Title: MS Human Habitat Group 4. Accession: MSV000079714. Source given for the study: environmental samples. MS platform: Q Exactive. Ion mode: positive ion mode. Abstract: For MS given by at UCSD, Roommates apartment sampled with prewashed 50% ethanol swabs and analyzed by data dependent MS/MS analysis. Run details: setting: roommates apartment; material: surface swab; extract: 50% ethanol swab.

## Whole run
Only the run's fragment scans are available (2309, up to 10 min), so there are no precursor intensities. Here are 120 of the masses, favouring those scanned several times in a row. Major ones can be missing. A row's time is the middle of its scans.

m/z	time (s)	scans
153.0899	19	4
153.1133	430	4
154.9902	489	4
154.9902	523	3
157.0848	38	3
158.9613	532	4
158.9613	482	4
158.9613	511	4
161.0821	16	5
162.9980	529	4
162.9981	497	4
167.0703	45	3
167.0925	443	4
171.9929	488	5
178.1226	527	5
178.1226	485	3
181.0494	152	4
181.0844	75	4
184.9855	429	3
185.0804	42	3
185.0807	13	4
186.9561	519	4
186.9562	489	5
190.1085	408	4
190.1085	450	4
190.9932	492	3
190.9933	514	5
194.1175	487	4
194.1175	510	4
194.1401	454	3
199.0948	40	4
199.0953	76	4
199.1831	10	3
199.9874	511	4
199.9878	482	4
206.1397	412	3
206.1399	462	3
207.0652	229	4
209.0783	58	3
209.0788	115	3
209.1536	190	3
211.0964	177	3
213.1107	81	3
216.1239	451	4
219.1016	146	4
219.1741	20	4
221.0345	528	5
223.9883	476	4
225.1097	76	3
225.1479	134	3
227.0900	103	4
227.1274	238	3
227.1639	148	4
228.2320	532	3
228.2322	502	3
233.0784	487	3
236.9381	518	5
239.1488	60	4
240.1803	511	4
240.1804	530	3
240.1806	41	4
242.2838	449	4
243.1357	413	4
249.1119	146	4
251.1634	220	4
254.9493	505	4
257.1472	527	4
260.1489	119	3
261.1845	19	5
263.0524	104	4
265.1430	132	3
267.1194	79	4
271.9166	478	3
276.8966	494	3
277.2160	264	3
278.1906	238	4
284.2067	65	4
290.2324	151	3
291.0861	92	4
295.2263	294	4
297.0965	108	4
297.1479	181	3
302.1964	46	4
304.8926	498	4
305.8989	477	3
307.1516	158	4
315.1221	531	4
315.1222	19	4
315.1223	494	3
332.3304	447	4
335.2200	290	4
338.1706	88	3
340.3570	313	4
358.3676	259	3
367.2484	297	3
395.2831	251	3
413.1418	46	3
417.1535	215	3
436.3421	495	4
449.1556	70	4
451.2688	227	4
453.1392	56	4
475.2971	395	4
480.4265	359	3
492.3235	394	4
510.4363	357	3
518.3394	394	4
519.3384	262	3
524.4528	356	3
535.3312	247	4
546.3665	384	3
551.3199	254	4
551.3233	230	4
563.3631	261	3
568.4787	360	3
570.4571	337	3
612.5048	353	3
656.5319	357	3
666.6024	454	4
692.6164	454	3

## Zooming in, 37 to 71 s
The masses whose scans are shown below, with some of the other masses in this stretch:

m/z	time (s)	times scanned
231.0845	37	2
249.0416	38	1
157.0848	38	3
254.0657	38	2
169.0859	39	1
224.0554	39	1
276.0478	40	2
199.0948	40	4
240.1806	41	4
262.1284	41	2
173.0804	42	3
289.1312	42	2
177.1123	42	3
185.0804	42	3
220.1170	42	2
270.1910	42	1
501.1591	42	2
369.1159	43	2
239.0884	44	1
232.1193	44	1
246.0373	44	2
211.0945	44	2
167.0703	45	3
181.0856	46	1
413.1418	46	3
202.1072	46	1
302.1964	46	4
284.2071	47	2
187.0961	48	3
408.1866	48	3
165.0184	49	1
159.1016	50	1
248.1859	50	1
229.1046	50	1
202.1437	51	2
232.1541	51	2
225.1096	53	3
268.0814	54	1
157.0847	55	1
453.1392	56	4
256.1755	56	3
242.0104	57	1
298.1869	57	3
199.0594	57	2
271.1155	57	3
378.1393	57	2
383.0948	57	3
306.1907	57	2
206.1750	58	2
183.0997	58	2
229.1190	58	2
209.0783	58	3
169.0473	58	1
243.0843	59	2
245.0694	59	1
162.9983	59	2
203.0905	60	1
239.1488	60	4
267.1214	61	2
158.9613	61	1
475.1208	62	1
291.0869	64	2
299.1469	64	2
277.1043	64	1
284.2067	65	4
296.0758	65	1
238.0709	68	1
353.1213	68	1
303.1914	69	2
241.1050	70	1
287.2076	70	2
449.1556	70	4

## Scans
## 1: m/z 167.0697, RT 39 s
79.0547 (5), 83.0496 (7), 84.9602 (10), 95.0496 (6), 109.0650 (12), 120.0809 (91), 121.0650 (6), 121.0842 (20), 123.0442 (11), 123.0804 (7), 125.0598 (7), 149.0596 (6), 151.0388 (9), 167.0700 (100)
Low-mass fragments fit 125.0598 C7H9O2+, 123.0442 C7H7O2+, 121.0650 C8H9O+, 109.0650 C7H9O+, 95.0496 C6H7O+, 83.0496 C5H7O+, 79.0547 C6H7+.

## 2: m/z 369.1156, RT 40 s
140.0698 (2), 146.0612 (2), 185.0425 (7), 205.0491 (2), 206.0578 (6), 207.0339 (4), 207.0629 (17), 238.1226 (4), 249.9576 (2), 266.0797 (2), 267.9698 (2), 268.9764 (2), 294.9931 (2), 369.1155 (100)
Ion C15H22NaO9+, likely [M+Na]+ of C15H22O9; structure open.

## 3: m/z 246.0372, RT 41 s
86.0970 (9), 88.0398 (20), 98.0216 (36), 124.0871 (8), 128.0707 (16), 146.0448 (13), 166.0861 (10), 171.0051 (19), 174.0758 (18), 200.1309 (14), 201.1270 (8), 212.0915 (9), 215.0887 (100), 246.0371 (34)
Ion formula C10H9NNaO5+; adduct and structure open. Another ion of the same compound would help confirm this. Some main peaks are unassigned, so the spectrum may be mixed.

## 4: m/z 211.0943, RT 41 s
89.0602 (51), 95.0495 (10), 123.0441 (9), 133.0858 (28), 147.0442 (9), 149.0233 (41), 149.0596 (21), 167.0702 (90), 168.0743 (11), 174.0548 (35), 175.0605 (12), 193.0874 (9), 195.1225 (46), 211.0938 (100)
Best ion formula, uncertain: C9H16NaO4+. This spectrum alone may not be enough to confirm it.

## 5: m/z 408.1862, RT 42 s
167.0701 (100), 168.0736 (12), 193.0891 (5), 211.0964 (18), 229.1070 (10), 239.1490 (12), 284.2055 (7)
Tentatively COc1cc(CC(O)CO)cc(OC)c1OC1OC(CO)C(O)C(O)C1O or a related isomer (C17H26O10, [M+NH4]+). Estimated probability 0.53.
Assigned peaks: 239.1490 = C10H23O6+; 229.1070 = C11H17O5+; 211.0964 = C11H15O4+; 167.0701 = C9H11O3+

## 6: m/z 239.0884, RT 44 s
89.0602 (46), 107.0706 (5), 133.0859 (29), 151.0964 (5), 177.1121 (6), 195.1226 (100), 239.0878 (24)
Best ion formula, uncertain: C10H16NaO5+. Another ion of the same compound would help confirm this. Some main peaks are unassigned, so the spectrum may be mixed.

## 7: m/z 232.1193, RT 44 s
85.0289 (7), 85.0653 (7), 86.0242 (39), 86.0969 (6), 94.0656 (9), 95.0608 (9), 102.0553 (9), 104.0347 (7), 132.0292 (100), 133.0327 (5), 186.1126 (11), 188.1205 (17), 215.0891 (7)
Ion C10H18NO5+, likely [M+H]+ of C10H17NO5; structure open. Estimated probability 0.72.
Assigned peaks: 186.1126 = C9H16NO3+ (loss of CH2O2); 132.0292 = C4H6NO4+; 104.0347 = C3H6NO3+; 102.0553 = C4H8NO2+; 94.0656 = C6H8N+; 86.0969 = C5H12N+; 86.0242 = C3H4NO2+; 85.0653 = C5H9O+; 85.0289 = C4H5O2+

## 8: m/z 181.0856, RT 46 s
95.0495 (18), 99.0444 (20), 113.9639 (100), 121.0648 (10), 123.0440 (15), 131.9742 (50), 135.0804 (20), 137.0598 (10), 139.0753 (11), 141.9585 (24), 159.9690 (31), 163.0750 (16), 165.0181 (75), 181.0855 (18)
Best ion formula, uncertain: C10H13O3+. Some main peaks are unassigned, so the spectrum may be mixed.

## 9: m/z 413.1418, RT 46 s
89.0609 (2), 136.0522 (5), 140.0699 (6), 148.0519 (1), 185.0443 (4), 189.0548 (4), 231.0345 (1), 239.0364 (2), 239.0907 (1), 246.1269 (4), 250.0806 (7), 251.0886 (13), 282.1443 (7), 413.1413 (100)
Elutes with scan 5, and together they fit one molecule, C17H26O10, as [M+NH4]+ there and [M+Na]+ here. The ion is then C17H26NaO10+.
Chance of each structure for C17H26O10 [M+Na]+: COc1cc(CC(O)CO)cc(OC)c1OC1OC(CO)C(O)C(O)C1O 50%; other 50%
Assigned peaks: 413.1413 = C17H26NaO10+ (precursor); 251.0886 = C11H16NaO5+; 250.0806 = C11H15NaO5+•; 189.0548 = C11H9O3+; 185.0443 = C8H9O5+; 148.0519 = C9H8O2+•; 136.0522 = C8H8O2+•

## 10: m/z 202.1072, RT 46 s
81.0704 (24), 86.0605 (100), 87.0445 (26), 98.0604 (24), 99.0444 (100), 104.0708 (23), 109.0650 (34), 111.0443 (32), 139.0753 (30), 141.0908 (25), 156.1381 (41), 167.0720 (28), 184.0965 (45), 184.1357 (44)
Ion formula C9H16NO4+; adduct and structure open. May be an in-source fragment. Estimated probability 1.00.
Assigned peaks: 184.0965 = C9H14NO3+ (loss of H2O); 141.0908 = C8H13O2+ (loss of CH3NO2); 139.0753 = C8H11O2+ (loss of CH5NO2); 111.0443 = C6H7O2+ (loss of C3H9NO2); 109.0650 = C7H9O+ (loss of C2H7NO3); 104.0708 = C4H10NO2+ (loss of C5H6O2); 99.0444 = C5H7O2+; 98.0604 = C5H8NO+; 87.0445 = C4H7O2+; 86.0605 = C4H8NO+; 81.0704 = C6H9+

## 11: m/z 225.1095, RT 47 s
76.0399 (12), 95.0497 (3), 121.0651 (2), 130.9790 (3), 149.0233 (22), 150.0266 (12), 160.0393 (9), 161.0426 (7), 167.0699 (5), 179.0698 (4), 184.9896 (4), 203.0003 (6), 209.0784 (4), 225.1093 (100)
Best ion formula, uncertain: C10H18NaO4+. A better scan would help confirm this.

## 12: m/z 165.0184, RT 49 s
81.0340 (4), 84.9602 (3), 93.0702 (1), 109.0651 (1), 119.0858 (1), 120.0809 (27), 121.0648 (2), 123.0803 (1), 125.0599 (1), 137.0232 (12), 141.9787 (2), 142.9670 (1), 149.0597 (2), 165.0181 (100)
Mass differences fit CO to 137.0232.

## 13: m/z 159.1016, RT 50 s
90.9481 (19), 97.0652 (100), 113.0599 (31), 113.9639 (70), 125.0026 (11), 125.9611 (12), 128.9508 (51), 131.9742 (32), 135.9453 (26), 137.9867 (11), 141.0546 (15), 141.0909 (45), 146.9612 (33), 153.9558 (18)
Ion C8H15O3+, likely [M+H]+ of C8H14O3; structure open. Some main peaks are unassigned, so the spectrum may be mixed.

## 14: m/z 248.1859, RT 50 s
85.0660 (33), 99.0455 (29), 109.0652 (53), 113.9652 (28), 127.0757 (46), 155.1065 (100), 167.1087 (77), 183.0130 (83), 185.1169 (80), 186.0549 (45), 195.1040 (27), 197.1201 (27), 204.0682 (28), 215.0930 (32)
Best ion formula, uncertain: C12H26NO4+. A better scan would help confirm this. Some main peaks are unassigned, so the spectrum may be mixed.

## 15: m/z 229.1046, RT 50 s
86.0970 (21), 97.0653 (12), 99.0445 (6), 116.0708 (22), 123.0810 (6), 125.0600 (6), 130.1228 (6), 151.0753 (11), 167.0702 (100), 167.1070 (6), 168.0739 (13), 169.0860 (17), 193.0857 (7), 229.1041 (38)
Low-mass fragments fit 86.0970 C5H12N+.

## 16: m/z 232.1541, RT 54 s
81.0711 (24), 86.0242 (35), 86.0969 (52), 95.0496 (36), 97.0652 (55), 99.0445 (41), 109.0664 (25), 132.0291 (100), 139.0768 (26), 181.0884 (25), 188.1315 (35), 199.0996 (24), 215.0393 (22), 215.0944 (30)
Ion formula C11H22NO4+; adduct and structure open.

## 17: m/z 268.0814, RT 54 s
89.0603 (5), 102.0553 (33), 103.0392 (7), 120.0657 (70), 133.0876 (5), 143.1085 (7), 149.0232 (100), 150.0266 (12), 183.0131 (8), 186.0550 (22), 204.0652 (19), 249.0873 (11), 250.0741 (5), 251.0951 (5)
Ion C12H14NO6+, likely [M+H]+ of C12H13NO6; structure open. Estimated probability 0.94. Class: Benzene and substituted derivatives.
Chance of each structure for C12H13NO6 [M+H]+: NC(CCOC(=O)c1ccccc1C(=O)O)C(=O)O (in silico) 10%; CC(O)C(NC(=O)c1ccccc1C(=O)O)C(=O)O 9%; other 81%
Assigned peaks: 204.0652 = C11H10NO3+ (loss of CH2O2 + H2O); 186.0550 = C11H8NO2+; 149.0232 = C8H5O3+; 120.0657 = C4H10NO3+; 103.0392 = C4H7O3+; 102.0553 = C4H8NO2+; 89.0603 = C4H9O2+

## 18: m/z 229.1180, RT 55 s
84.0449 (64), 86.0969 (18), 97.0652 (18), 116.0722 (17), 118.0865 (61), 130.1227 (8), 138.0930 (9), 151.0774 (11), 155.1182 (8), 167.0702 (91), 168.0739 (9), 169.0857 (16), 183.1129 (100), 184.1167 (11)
Tentatively Pyroglutamylvaline, CC(C)C(NC(=O)C1CCC(=O)N1)C(=O)O or a related isomer (C10H16N2O4, [M+H]+). Estimated probability 0.51.
Assigned peaks: 183.1129 = C9H15N2O2+ (loss of CH2O2); 169.0857 = C9H13O3+ (loss of CH4N2O); 167.0702 = C9H11O3+ (loss of CH6N2O); 155.1182 = C8H15N2O+ (loss of C2H2O3); 130.1227 = C7H16NO+ (loss of C3HNO3); 118.0865 = C5H12NO2+; 97.0652 = C6H9O+; 86.0969 = C5H12N+; 84.0449 = C4H6NO+

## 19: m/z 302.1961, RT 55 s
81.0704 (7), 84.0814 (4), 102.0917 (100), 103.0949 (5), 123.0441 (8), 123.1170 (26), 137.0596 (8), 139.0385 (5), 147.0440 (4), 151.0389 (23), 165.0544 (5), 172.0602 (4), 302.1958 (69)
Likely CC1(C)CC(OC(=O)CCC(=O)O)CC(C)(C)N1CCO (C15H27NO5, [M+H]+). Estimated probability 0.71.
Chance of each structure for C15H27NO5 [M+H]+: CC1(C)CC(OC(=O)CCC(=O)O)CC(C)(C)N1CCO 71%; other 29%
Assigned peaks: 302.1958 = C15H28NO5+ (precursor); 172.0602 = C7H10NO4+; 165.0544 = C9H9O3+; 151.0389 = C8H7O3+; 147.0440 = C9H7O2+; 139.0385 = C7H7O3+; 137.0596 = C8H9O2+; 123.1170 = C9H15+; 123.0441 = C7H7O2+; 102.0917 = C5H12NO+; 84.0814 = C5H10N+ tetrahydropyridinium (piperidine type); 81.0704 = C6H9+

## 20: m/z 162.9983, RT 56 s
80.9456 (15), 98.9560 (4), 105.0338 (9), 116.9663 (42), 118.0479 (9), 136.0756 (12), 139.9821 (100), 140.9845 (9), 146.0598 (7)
Likely inorganic or metal-containing ion. Estimated probability 0.80.

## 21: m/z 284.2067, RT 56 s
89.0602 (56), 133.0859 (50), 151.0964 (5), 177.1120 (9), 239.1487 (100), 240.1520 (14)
[M+NH4]+ of C12H26O6; best candidate, uncertain: 3,6,9,12,15-Pentaoxaheptadecan-1-ol, CCOCCOCCOCCOCCOCCO. Estimated probability 0.55. Class: Organooxygen compounds.
Chance of each structure for C12H26O6 [M+NH4]+: 3,6,9,12,15-Pentaoxaheptadecan-1-ol, CCOCCOCCOCCOCCOCCO 55%; other 45%
Assigned peaks: 239.1487 = C10H23O6+ (loss of C2H7N); 151.0964 = C6H15O4+; 133.0859 = C6H13O3+; 89.0602 = C4H9O2+

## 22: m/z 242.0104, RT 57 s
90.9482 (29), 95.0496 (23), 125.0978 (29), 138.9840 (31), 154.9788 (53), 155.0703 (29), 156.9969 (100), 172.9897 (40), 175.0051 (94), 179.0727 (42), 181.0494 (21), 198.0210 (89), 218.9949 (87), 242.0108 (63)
Likely iron adduct ion: FeC8H12NO4+. Estimated probability 0.91.

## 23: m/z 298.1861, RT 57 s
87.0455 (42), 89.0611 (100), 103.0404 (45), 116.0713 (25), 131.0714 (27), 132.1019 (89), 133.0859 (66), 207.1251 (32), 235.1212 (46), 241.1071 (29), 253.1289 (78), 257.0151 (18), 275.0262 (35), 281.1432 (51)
Ion formula C12H28NO7+; adduct and structure open. A better scan would help confirm this.

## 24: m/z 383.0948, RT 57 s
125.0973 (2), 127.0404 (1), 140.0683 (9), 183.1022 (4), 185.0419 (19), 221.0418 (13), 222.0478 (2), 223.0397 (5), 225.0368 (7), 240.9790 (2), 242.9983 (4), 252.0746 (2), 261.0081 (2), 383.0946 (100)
Ion C15H20NaO10+, likely [M+Na]+ of C15H20O10; structure open. Estimated probability 0.97.
Chance of each structure for C15H20O10 [M+Na]+: Glucosyringic acid, COc1cc(C(=O)O)cc(OC)c1OC1OC(CO)C(O)C(O)C1O 6%; Benzoic acid + 1O, 2MeO, O-Hex, COc1cc(C(=O)OC2OC(CO)C(O)C(O)C2O)cc(OC)c1O 6%; other 88%
Assigned peaks: 383.0946 = C15H20NaO10+ (precursor); 225.0368 = C8H10NaO6+; 221.0418 = C9H10NaO5+; 185.0419 = C6H10NaO5+; 183.1022 = C10H15O3+

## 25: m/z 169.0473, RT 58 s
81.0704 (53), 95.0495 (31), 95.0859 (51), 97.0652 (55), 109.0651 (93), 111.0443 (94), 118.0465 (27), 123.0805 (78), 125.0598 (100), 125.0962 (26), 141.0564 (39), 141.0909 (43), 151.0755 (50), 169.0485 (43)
Best ion formula, uncertain: C6H10NaO4+. A better scan would help confirm this. Some main peaks are unassigned, so the spectrum may be mixed.

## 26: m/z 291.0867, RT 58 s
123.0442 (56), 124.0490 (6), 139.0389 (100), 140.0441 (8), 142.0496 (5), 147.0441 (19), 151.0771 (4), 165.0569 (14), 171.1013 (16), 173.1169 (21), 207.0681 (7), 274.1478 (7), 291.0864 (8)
Likely epicatechin, Oc1cc(O)c2c(c1)OC(c1ccc(O)c(O)c1)C(O)C2 (C15H14O6, [M+H]+). A better scan would help confirm this. Estimated probability 0.72.
Chance of each structure for C15H14O6 [M+H]+: epicatechin, Oc1cc(O)c2c(c1)OC(c1ccc(O)c(O)c1)C(O)C2 72%; other 28%
Assigned peaks: 291.0864 = C15H15O6+ (precursor); 147.0441 = C9H7O2+; 139.0389 = C7H7O3+; 123.0442 = C7H7O2+

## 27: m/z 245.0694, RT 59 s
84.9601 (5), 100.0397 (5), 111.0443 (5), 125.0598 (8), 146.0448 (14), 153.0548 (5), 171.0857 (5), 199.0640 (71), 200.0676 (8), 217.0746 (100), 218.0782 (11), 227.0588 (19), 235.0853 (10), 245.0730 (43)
Likely metal adduct ion. Estimated probability 0.85.

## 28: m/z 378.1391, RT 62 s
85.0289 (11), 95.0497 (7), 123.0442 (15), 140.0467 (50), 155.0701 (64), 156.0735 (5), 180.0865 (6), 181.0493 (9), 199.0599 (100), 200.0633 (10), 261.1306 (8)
Appears at about the same time as scan 24, and together they fit one molecule, C15H20O10, as [M+Na]+ there and [M+NH4]+ here. [M+NH4]+ of C15H20O10: Glucosyringic acid, COc1cc(C(=O)O)cc(OC)c1OC1OC(CO)C(O)C(O)C1O, or an isomer much like it. Estimated probability 0.94.
Chance of each structure for C15H20O10 [M+NH4]+: Glucosyringic acid, COc1cc(C(=O)O)cc(OC)c1OC1OC(CO)C(O)C(O)C1O 40%; Benzoic acid + 1O, 2MeO, O-Hex, COc1cc(C(=O)OC2OC(CO)C(O)C(O)C2O)cc(OC)c1O 12%; other 48%
Assigned peaks: 199.0599 = C9H11O5+; 181.0493 = C9H9O4+; 180.0865 = C6H14NO5+; 155.0701 = C8H11O3+; 140.0467 = C7H8O3+•; 123.0442 = C7H7O2+; 95.0497 = C6H7O+; 85.0289 = C4H5O2+

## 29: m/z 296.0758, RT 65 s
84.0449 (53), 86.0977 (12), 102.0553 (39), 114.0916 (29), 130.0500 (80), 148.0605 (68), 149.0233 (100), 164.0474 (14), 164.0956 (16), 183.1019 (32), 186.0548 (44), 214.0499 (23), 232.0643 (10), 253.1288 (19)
Ion C13H14NO7+, likely [M+H]+ of C13H13NO7; structure open. Estimated probability 0.79. Class: Carboxylic acids and derivatives.
Chance of each structure for C13H13NO7 [M+H]+: 2-[(2-carboxybenzoyl)amino]pentanedioic acid, O=C(O)CCC(NC(=O)c1ccccc1C(=O)O)C(=O)O 38%; 2-(1,3-benzodioxole-5-carbonylamino)pentanedioic acid, O=C(O)CCC(NC(=O)c1ccc2c(c1)OCO2)C(=O)O 4%; 2-[(4-carboxybenzoyl)amino]pentanedioic acid, O=C(O)CCC(NC(=O)c1ccc(C(=O)O)cc1)C(=O)O (in silico) 4%; other 54%
Assigned peaks: 214.0499 = C12H8NO3+; 186.0548 = C11H8NO2+; 164.0474 = C9H8O3+•; 149.0233 = C8H5O3+; 148.0605 = C5H10NO4+; 130.0500 = C5H8NO3+; 102.0553 = C4H8NO2+; 84.0449 = C4H6NO+

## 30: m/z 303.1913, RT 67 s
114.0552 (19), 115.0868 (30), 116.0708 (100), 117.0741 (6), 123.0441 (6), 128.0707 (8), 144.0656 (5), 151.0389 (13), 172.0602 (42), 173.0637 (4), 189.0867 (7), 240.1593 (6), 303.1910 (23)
Ion C14H27N2O5+, likely [M+H]+ of C14H26N2O5; structure open. Estimated probability 0.96. Class: Carboxylic acids and derivatives.
Chance of each structure for C14H26N2O5 [M+H]+: 9-[[(1S)-4-amino-1-carboxybutyl]amino]-9-oxononanoic acid, NCCCC(NC(=O)CCCCCCCC(=O)O)C(=O)O 29%; other 71%
Assigned peaks: 303.1910 = C14H27N2O5+ (precursor); 240.1593 = C13H22NO3+ (loss of CH5NO2); 189.0867 = C7H13N2O4+; 172.0602 = C7H10NO4+; 151.0389 = C8H7O3+; 144.0656 = C6H10NO3+; 128.0707 = C6H10NO2+; 123.0441 = C7H7O2+; 116.0708 = C5H10NO2+; 115.0868 = C5H11N2O+; 114.0552 = C5H8NO2+

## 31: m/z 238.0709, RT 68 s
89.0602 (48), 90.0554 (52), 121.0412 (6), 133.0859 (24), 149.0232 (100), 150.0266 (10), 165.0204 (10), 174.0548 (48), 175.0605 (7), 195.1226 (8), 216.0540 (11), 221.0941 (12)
Ion C11H12NO5+, likely [M+H]+ of C11H11NO5; structure open. Estimated probability 0.79.
Assigned peaks: 174.0548 = C10H8NO2+ (loss of CH2O2 + H2O); 149.0232 = C8H5O3+ (loss of C3H7NO2); 90.0554 = C3H8NO2+

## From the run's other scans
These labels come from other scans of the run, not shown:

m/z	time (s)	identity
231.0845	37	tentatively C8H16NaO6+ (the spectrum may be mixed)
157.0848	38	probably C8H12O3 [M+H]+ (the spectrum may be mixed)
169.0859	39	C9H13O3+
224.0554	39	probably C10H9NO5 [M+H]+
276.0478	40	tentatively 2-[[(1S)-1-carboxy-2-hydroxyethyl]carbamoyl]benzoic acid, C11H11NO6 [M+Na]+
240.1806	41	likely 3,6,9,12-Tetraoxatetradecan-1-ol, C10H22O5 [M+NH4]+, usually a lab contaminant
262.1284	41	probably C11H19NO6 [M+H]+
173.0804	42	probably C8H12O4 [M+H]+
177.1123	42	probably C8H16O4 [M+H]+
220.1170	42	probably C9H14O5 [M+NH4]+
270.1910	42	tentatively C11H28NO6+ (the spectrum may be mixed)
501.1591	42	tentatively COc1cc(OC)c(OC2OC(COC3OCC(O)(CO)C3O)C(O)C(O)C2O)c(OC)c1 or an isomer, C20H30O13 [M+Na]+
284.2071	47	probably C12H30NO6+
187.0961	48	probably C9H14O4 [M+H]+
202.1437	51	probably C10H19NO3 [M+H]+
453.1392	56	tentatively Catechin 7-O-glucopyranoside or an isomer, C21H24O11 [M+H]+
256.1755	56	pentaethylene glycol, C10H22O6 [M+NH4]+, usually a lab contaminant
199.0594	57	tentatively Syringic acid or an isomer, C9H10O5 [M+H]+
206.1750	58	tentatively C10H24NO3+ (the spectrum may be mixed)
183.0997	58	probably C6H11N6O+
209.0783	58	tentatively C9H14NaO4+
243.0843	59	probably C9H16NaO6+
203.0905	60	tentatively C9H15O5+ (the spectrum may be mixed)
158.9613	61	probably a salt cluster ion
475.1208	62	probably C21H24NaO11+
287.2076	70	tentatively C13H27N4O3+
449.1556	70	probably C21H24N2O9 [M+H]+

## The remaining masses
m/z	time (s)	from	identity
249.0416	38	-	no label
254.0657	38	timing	probably [M+H]+ of the molecule that gives 276.0478 (C11H11NO6)
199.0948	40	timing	probably [M+Na]+ of the molecule that gives 177.1123 (C8H16O4)
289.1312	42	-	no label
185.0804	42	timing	probably [M+H-H2O]+ of the molecule that gives 220.1170 (C9H14O5)
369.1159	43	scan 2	probably C15H22O9 [M+Na]+
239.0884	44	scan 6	tentatively C10H16NaO5+ (the spectrum may be mixed)
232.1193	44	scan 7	probably C10H17NO5 [M+H]+
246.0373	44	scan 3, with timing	probably [M+Na]+ of the molecule that gives 224.0554 (C10H9NO5)
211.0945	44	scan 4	tentatively C9H16NaO4+
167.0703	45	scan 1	no label
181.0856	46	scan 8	tentatively C10H13O3+ (the spectrum may be mixed)
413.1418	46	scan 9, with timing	probably [M+Na]+ of the molecule that gives 408.1866 (tentatively COc1cc(CC(O)CO)cc(OC)c1OC1OC(CO)C(O)C(O)C1O or an isomer)
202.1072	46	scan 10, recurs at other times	C9H16NO4+ (perhaps background, or a peak's tail)
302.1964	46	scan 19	likely CC1(C)CC(OC(=O)CCC(=O)O)CC(C)(C)N1CCO, C15H27NO5 [M+H]+, usually a lab contaminant
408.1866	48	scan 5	tentatively COc1cc(CC(O)CO)cc(OC)c1OC1OC(CO)C(O)C(O)C1O or an isomer, C17H26O10 [M+NH4]+
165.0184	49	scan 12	no label
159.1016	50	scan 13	probably C8H14O3 [M+H]+ (the spectrum may be mixed)
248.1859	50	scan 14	tentatively C12H26NO4+ (the spectrum may be mixed)
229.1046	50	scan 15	no label
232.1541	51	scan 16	probably C11H22NO4+
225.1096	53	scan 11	tentatively C10H18NaO4+
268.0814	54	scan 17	probably C12H13NO6 [M+H]+
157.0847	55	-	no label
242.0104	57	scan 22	probably an iron adduct ion
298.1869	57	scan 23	probably C12H28NO7+
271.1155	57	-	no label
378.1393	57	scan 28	Glucosyringic acid or an isomer, C15H20O10 [M+NH4]+
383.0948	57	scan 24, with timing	probably [M+Na]+ of the molecule that gives 378.1393 (Glucosyringic acid or an isomer)
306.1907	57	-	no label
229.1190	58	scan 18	tentatively Pyroglutamylvaline or an isomer, C10H16N2O4 [M+H]+
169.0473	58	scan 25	tentatively C6H10NaO4+ (the spectrum may be mixed)
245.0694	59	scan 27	probably a metal adduct ion
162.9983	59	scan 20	probably an inorganic or metal-containing ion
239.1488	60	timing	probably [M+H]+ of the molecule that gives 256.1755 (pentaethylene glycol), usually a lab contaminant
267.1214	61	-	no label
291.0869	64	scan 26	likely epicatechin, C15H14O6 [M+H]+
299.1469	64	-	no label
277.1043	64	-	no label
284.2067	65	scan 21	tentatively 3,6,9,12,15-Pentaoxaheptadecan-1-ol, C12H26O6 [M+NH4]+, usually a lab contaminant
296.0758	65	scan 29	probably C13H13NO7 [M+H]+
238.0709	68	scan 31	probably C11H11NO5 [M+H]+
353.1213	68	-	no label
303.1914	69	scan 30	probably C14H26N2O5 [M+H]+
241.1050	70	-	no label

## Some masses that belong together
- At 39 s, 2 masses probably come from one molecule, C10H9NO5: 224.0554 [M+H]+ and 246.0373 [M+Na]+.
- At 40 s, 2 masses probably come from one molecule, tentatively 2-[[(1S)-1-carboxy-2-hydroxyethyl]carbamoyl]benzoic acid (C11H11NO6): 276.0478 [M+Na]+ and 254.0657 [M+H]+.
- At 42 s, 2 masses probably come from one molecule, C8H16O4: 177.1123 [M+H]+ and 199.0948 [M+Na]+.
- At 42 s, 2 masses probably come from one molecule, C9H14O5: 220.1170 [M+NH4]+ and 185.0804 [M+H-H2O]+.
- At 48 s, 2 masses probably come from one molecule, tentatively COc1cc(CC(O)CO)cc(OC)c1OC1OC(CO)C(O)C(O)C1O or an isomer (C17H26O10): 408.1866 [M+NH4]+ and 413.1418 [M+Na]+.
- At 56 s, 2 masses probably come from one molecule, pentaethylene glycol (C10H22O6), usually a lab contaminant: 256.1755 [M+NH4]+ and 239.1488 [M+H]+.
- At 57 s, 2 masses probably come from one molecule, Glucosyringic acid or an isomer (C15H20O10): 378.1393 [M+NH4]+ and 383.0948 [M+Na]+.